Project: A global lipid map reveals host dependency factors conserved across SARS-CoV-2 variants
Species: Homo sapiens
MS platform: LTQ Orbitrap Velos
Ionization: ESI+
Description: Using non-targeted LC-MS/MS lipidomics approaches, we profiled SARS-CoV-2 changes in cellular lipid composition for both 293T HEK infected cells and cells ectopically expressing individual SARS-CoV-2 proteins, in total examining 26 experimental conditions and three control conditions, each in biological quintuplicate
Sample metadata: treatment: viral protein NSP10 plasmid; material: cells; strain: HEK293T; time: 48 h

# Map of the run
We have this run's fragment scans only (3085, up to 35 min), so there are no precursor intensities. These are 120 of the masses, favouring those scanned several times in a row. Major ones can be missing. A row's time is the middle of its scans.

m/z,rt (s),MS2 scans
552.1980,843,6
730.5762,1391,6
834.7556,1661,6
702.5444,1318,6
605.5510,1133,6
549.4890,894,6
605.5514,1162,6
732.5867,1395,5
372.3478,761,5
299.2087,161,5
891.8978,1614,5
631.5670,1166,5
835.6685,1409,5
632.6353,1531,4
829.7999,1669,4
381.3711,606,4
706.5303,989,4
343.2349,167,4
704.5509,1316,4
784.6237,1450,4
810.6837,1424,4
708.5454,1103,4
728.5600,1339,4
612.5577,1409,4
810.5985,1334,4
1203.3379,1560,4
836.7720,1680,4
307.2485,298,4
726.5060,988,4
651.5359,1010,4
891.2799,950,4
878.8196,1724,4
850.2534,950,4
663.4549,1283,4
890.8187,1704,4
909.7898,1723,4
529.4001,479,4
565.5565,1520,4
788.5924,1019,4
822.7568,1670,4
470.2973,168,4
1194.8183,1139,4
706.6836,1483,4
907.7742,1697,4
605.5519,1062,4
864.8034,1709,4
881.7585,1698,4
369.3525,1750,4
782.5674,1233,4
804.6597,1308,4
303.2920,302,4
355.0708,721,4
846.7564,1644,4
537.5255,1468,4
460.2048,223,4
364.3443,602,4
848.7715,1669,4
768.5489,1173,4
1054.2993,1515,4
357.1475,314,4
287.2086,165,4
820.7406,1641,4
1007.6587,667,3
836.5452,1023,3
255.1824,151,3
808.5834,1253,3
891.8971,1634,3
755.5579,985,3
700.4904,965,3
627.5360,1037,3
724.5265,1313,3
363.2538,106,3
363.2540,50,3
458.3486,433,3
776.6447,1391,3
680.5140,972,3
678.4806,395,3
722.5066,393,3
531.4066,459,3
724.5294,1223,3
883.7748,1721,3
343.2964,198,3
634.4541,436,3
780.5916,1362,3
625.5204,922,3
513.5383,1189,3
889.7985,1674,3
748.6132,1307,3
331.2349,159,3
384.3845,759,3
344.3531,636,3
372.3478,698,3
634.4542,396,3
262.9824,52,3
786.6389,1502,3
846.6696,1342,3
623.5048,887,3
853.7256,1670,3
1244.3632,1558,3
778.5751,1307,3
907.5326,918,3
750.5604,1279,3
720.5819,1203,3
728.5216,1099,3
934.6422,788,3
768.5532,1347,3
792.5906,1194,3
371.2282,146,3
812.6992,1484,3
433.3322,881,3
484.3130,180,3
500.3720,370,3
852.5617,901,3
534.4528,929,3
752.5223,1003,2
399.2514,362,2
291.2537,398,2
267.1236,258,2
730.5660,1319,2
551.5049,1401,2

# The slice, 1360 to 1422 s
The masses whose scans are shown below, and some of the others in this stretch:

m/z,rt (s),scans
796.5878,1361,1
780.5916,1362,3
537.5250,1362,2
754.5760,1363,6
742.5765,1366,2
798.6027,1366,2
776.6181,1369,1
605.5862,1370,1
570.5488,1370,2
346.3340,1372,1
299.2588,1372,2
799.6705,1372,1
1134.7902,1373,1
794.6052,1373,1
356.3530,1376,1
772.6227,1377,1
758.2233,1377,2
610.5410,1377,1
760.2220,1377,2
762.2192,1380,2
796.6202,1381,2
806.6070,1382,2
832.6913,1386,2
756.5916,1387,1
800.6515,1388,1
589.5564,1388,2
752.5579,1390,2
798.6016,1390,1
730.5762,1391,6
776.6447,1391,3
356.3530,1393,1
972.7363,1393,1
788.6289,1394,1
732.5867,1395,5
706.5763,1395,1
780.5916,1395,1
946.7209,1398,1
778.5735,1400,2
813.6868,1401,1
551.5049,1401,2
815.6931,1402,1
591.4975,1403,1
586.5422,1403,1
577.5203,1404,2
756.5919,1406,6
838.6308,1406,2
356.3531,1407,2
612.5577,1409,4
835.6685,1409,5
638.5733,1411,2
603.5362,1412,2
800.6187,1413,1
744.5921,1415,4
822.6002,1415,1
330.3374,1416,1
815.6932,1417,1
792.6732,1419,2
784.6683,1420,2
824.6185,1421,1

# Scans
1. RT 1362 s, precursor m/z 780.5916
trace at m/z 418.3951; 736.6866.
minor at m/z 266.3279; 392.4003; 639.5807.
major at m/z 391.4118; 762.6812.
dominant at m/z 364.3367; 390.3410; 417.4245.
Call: Ion formula probably C45H83NO7P+.

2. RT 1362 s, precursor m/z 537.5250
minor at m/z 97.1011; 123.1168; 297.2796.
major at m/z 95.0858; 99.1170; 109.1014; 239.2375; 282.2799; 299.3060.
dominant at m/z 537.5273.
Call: Low-mass fragments fit 123.1168 C9H15+, 109.1014 C8H13+, 99.1170 C7H15+, 97.1011 C7H13+, 95.0858 C7H11+.

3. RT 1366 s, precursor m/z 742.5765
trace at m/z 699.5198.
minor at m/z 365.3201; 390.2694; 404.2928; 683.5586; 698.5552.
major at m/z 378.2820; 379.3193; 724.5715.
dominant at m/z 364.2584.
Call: Ion formula probably C42H81NO7P+. A better scan would help confirm this.

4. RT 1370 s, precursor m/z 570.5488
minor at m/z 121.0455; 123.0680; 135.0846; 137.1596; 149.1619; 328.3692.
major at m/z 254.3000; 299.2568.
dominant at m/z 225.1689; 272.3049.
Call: Ion formula probably C35H72NO4+. A better scan would help confirm this. Much of the strong signal is not assigned to this ion.

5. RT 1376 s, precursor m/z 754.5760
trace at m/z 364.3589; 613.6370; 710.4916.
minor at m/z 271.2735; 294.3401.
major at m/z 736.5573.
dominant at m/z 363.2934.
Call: Ion formula probably C43H81NO7P+. (p = 0.82). Likely class: Glycerophospholipids.
Annotated peaks: 363.2934 = C26H37N+•

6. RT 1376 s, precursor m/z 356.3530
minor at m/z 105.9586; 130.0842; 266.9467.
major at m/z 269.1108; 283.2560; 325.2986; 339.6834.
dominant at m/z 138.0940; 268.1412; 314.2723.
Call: Composition C22H46NO2+; not identified further. Much of the strong signal is not assigned to this ion.

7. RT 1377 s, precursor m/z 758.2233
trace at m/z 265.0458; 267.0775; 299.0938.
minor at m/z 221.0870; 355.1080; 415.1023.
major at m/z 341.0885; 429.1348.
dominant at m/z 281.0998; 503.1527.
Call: Reads as siloxane background ion. A better scan would help confirm this. (p = 0.93)

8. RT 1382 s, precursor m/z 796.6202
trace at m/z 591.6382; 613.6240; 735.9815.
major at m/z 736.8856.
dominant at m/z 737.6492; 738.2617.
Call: Ion formula probably C44H88NNaO7P+. A better scan would help confirm this.

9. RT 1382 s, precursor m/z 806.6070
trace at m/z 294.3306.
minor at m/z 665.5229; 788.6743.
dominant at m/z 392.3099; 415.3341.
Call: Composition C47H85NO7P+; not identified further. (p = 0.97). Likely class: Glycerophospholipids. A better scan would help confirm this.
Annotated peaks: 415.3341 = C24H48O3P+

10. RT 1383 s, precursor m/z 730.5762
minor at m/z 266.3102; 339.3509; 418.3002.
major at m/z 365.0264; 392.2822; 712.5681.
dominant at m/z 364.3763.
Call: Ion formula probably C41H81NO7P+. Much of the strong signal is not assigned to this ion.

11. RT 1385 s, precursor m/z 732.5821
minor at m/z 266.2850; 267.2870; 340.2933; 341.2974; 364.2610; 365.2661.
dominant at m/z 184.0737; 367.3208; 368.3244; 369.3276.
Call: Ion formula probably C41H81NO7P+. The selected precursor is its M+2 isotope peak.

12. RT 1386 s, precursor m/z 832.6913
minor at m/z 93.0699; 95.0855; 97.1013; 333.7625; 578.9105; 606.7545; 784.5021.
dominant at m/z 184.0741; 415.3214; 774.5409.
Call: Low-mass fragments fit 97.1013 C7H13+, 95.0855 C7H11+, 93.0699 C7H9+.

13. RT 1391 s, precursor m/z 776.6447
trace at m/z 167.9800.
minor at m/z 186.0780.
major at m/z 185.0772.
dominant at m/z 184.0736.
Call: Likely the lipid PC O-36:1 (C44H88NO7P, [M+H]+). The selected precursor is its M+2 isotope peak. (p = 0.78)

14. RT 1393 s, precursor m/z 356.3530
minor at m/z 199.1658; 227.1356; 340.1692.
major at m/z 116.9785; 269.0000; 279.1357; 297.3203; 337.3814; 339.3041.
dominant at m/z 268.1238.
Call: Composition C22H46NO2+; not identified further. Much of the strong signal is not assigned to this ion.

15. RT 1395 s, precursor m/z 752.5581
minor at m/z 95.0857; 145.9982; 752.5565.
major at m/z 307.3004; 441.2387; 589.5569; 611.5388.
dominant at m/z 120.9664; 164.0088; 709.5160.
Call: C41H80NNaO7P+; most likely C41H80NO7P as [M+Na]+. No structure assigned. A better scan would help confirm this. (p = 0.75).
Annotated peaks: 752.5565 = C41H80NNaO7P+ (precursor) | 709.5160 = C39H75NaO7P+ | 611.5388 = C39H72NaO3+ | 589.5569 = C39H73O3+ | 441.2387 = C21H39NaO6P+ | 307.3004 = C21H39O+ | 164.0088 = C2H8NNaO4P+ | 145.9982 = C2H6NNaO3P+ | 95.0857 = C7H11+

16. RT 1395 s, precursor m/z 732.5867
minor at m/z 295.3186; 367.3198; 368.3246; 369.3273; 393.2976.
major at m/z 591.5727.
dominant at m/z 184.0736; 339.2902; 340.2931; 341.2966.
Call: No confident match or formula.

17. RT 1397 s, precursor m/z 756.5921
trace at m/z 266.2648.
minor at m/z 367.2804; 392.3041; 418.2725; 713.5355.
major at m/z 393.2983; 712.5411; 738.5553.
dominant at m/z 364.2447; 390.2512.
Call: Ion formula probably C43H83NO7P+.

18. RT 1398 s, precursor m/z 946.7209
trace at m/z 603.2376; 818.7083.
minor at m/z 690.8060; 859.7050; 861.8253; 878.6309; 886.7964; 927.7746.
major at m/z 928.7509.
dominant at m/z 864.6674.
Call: Ion formula probably C52H100NO13+. A better scan would help confirm this.

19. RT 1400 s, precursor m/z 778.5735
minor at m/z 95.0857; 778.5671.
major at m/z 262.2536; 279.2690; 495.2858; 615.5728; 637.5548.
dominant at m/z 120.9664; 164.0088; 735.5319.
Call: C43H82NNaO7P+; most likely C43H82NO7P as [M+Na]+. No structure assigned. (p = 0.78). Likely class: Glycerophospholipids.
Annotated peaks: 778.5671 = C43H82NNaO7P+ (precursor) | 735.5319 = C41H77NaO7P+ | 615.5728 = C41H75O3+ | 495.2858 = C25H45NaO6P+ | 279.2690 = C19H35O+ | 262.2536 = C18H32N+ | 164.0088 = C2H8NNaO4P+ | 95.0857 = C7H11+

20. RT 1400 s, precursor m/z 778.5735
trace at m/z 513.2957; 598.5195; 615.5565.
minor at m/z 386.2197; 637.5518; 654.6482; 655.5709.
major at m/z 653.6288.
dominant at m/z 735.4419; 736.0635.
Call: Ion formula probably C43H82NNaO7P+. A better scan would help confirm this. Much of the strong signal is not assigned to this ion.

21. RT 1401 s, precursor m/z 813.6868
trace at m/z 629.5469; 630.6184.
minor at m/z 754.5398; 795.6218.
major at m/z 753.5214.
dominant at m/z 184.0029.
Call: Ion formula probably C47H94N2O6P+. A better scan would help confirm this.

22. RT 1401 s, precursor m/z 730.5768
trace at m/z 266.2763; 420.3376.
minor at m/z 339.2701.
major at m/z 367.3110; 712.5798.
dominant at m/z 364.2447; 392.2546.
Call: Elutes with scan 15, and the two masses fit one molecule, C41H80NO7P, as [M+Na]+ there and [M+H]+ here. So this ion is probably C41H81NO7P+.

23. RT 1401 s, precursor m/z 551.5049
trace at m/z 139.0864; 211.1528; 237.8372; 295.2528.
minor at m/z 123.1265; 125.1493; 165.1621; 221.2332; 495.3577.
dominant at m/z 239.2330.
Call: Composition C35H67O4+; not identified further. A better scan would help confirm this. Much of the strong signal is not assigned to this ion.

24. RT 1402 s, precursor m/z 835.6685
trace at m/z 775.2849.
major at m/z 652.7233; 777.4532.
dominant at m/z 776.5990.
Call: Composition C47H93N2NaO6P+; not identified further. A better scan would help confirm this.

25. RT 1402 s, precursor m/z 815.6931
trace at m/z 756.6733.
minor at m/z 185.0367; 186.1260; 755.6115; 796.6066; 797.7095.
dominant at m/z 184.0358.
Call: Ion formula probably C47H94N2O6P+. The selected precursor is its M+2 isotope peak.

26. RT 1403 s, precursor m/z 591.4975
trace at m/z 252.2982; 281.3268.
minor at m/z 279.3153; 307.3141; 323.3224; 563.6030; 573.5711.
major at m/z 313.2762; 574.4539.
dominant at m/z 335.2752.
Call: Ion formula probably C35H68NaO5+. This ion alone may not settle the call.

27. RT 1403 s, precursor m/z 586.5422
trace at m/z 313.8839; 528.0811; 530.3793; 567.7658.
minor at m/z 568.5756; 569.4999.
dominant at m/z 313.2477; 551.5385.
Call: Composition C35H72NO5+; not identified further. A better scan would help confirm this. Much of the strong signal is not assigned to this ion.

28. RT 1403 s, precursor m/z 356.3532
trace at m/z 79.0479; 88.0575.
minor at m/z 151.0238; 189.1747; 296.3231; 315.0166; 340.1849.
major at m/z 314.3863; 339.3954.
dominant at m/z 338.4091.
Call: Ion formula probably C22H46NO2+. Much of the strong signal is not assigned to this ion.

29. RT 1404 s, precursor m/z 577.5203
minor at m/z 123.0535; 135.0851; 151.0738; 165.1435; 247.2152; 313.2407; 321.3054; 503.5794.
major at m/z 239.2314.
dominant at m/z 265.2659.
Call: Composition C37H69O4+; not identified further. A better scan would help confirm this. Much of the strong signal is not assigned to this ion.

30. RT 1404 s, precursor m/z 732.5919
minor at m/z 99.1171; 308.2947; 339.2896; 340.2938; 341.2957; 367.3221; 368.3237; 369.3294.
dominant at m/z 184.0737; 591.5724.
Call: Ion formula probably C41H83NO7P+. (p = 0.81). Likely class: Glycerophospholipids.
Annotated peaks: 591.5724 = C39H75O3+ | 367.3221 = C23H43O3+ | 339.2896 = C21H39O3+ | 308.2947 = C20H38NO+ | 184.0737 = C5H15NO4P+ | 99.1171 = C7H15+

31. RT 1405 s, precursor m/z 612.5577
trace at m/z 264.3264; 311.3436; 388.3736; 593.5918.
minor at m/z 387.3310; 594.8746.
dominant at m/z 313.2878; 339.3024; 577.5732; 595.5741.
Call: Ion formula probably C37H74NO5+. Much of the strong signal is not assigned to this ion.

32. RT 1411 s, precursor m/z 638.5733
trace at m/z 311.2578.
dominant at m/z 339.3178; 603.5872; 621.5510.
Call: Composition C39H76NO5+; not identified further. A better scan would help confirm this. Much of the strong signal is not assigned to this ion.

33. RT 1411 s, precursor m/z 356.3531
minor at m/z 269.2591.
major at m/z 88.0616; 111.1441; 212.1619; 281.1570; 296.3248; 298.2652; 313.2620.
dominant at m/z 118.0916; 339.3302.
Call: Composition C22H46NO2+; not identified further. Much of the strong signal is not assigned to this ion.

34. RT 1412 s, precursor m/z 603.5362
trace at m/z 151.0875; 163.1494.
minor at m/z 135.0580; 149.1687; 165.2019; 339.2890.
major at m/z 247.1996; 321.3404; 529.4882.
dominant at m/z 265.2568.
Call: Ion formula probably C39H71O4+. Much of the strong signal is not assigned to this ion.

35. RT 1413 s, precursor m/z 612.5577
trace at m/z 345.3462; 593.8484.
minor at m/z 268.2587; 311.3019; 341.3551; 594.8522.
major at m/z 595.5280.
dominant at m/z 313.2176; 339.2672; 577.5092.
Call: Ion formula probably C37H74NO5+.

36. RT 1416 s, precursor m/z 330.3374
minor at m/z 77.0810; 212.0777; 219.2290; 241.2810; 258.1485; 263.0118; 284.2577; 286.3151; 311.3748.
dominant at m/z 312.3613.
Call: Ion formula probably C20H44NO2+. Much of the strong signal is not assigned to this ion.

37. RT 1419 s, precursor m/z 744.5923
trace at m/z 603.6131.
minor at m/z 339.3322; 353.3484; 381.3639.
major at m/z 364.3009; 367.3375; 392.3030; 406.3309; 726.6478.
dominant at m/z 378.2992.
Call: Ion formula probably C42H83NO7P+. A better scan would help confirm this.

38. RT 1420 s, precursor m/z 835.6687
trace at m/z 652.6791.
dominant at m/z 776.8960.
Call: Composition C47H93N2NaO6P+; not identified further. A better scan would help confirm this.

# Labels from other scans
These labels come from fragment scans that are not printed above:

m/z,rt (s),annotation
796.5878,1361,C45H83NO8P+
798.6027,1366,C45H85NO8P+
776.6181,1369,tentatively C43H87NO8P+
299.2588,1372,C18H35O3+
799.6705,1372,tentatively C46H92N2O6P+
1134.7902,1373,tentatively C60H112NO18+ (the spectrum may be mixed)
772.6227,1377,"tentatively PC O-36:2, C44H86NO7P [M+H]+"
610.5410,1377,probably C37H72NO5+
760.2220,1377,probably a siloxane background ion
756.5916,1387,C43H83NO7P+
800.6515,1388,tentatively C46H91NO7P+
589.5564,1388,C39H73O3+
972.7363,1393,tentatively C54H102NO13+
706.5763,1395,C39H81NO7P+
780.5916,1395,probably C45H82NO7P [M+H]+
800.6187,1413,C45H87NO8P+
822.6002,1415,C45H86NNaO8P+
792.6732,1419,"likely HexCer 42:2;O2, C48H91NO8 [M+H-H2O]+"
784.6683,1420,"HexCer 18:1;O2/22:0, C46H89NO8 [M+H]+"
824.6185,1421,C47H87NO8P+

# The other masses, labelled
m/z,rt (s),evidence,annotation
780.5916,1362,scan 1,tentatively C45H83NO7P+
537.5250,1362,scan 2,no label
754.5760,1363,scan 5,tentatively C43H81NO7P+
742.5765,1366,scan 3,tentatively C42H81NO7P+
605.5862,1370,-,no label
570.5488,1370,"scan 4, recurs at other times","tentatively C35H72NO4+ (the spectrum may be mixed) (perhaps background, or a peak's tail)"
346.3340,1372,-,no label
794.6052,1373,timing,probably [M+Na]+ of the molecule that gives 772.6227 (tentatively PC O-36:2)
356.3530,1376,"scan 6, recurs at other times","probably C22H46NO2+ (the spectrum may be mixed) (perhaps background, or a peak's tail)"
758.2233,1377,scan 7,probably a siloxane background ion
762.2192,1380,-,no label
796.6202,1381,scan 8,tentatively C44H88NNaO7P+
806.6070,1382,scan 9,probably C47H85NO7P+
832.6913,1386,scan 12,no label
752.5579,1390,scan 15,probably C41H80NO7P [M+Na]+
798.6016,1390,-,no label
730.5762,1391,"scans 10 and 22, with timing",probably [M+H]+ of the molecule that gives 752.5579 (C41H80NO7P)
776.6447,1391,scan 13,perhaps an isotope peak of C44H89NO7P+
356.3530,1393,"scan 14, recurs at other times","probably C22H46NO2+ (the spectrum may be mixed) (perhaps background, or a peak's tail)"
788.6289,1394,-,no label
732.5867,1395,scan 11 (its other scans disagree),perhaps an isotope peak of C41H81NO7P+
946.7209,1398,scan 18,tentatively C52H100NO13+
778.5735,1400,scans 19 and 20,probably C43H82NO7P [M+Na]+
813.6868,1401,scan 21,tentatively C47H94N2O6P+
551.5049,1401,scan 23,probably C35H67O4+ (the spectrum may be mixed)
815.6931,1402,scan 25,perhaps an isotope peak of C47H94N2O6P+
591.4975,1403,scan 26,tentatively C35H68NaO5+
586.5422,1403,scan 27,probably C35H72NO5+ (the spectrum may be mixed)
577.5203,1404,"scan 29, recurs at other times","probably C37H69O4+ (the spectrum may be mixed) (perhaps background, or a peak's tail)"
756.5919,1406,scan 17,tentatively C43H83NO7P+
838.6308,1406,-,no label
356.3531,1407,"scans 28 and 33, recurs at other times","tentatively C22H46NO2+ (the spectrum may be mixed) (perhaps background, or a peak's tail)"
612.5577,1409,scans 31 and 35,tentatively C37H74NO5+ (the spectrum may be mixed)
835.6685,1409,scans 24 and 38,probably C47H93N2NaO6P+
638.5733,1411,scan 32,probably C39H76NO5+ (the spectrum may be mixed)
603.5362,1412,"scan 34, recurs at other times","tentatively C39H71O4+ (the spectrum may be mixed) (perhaps background, or a peak's tail)"
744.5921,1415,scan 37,tentatively C42H83NO7P+
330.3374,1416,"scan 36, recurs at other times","tentatively C20H44NO2+ (the spectrum may be mixed) (perhaps background, or a peak's tail)"
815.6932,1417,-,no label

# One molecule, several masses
- At 1377 s, 2 masses probably come from one molecule, tentatively PC O-36:2 (C44H86NO7P): 772.6227 [M+H]+ and 794.6052 [M+Na]+.
- At 1390 s, 2 masses probably come from one molecule, C41H80NO7P: 752.5579 [M+Na]+ and 730.5762 [M+H]+.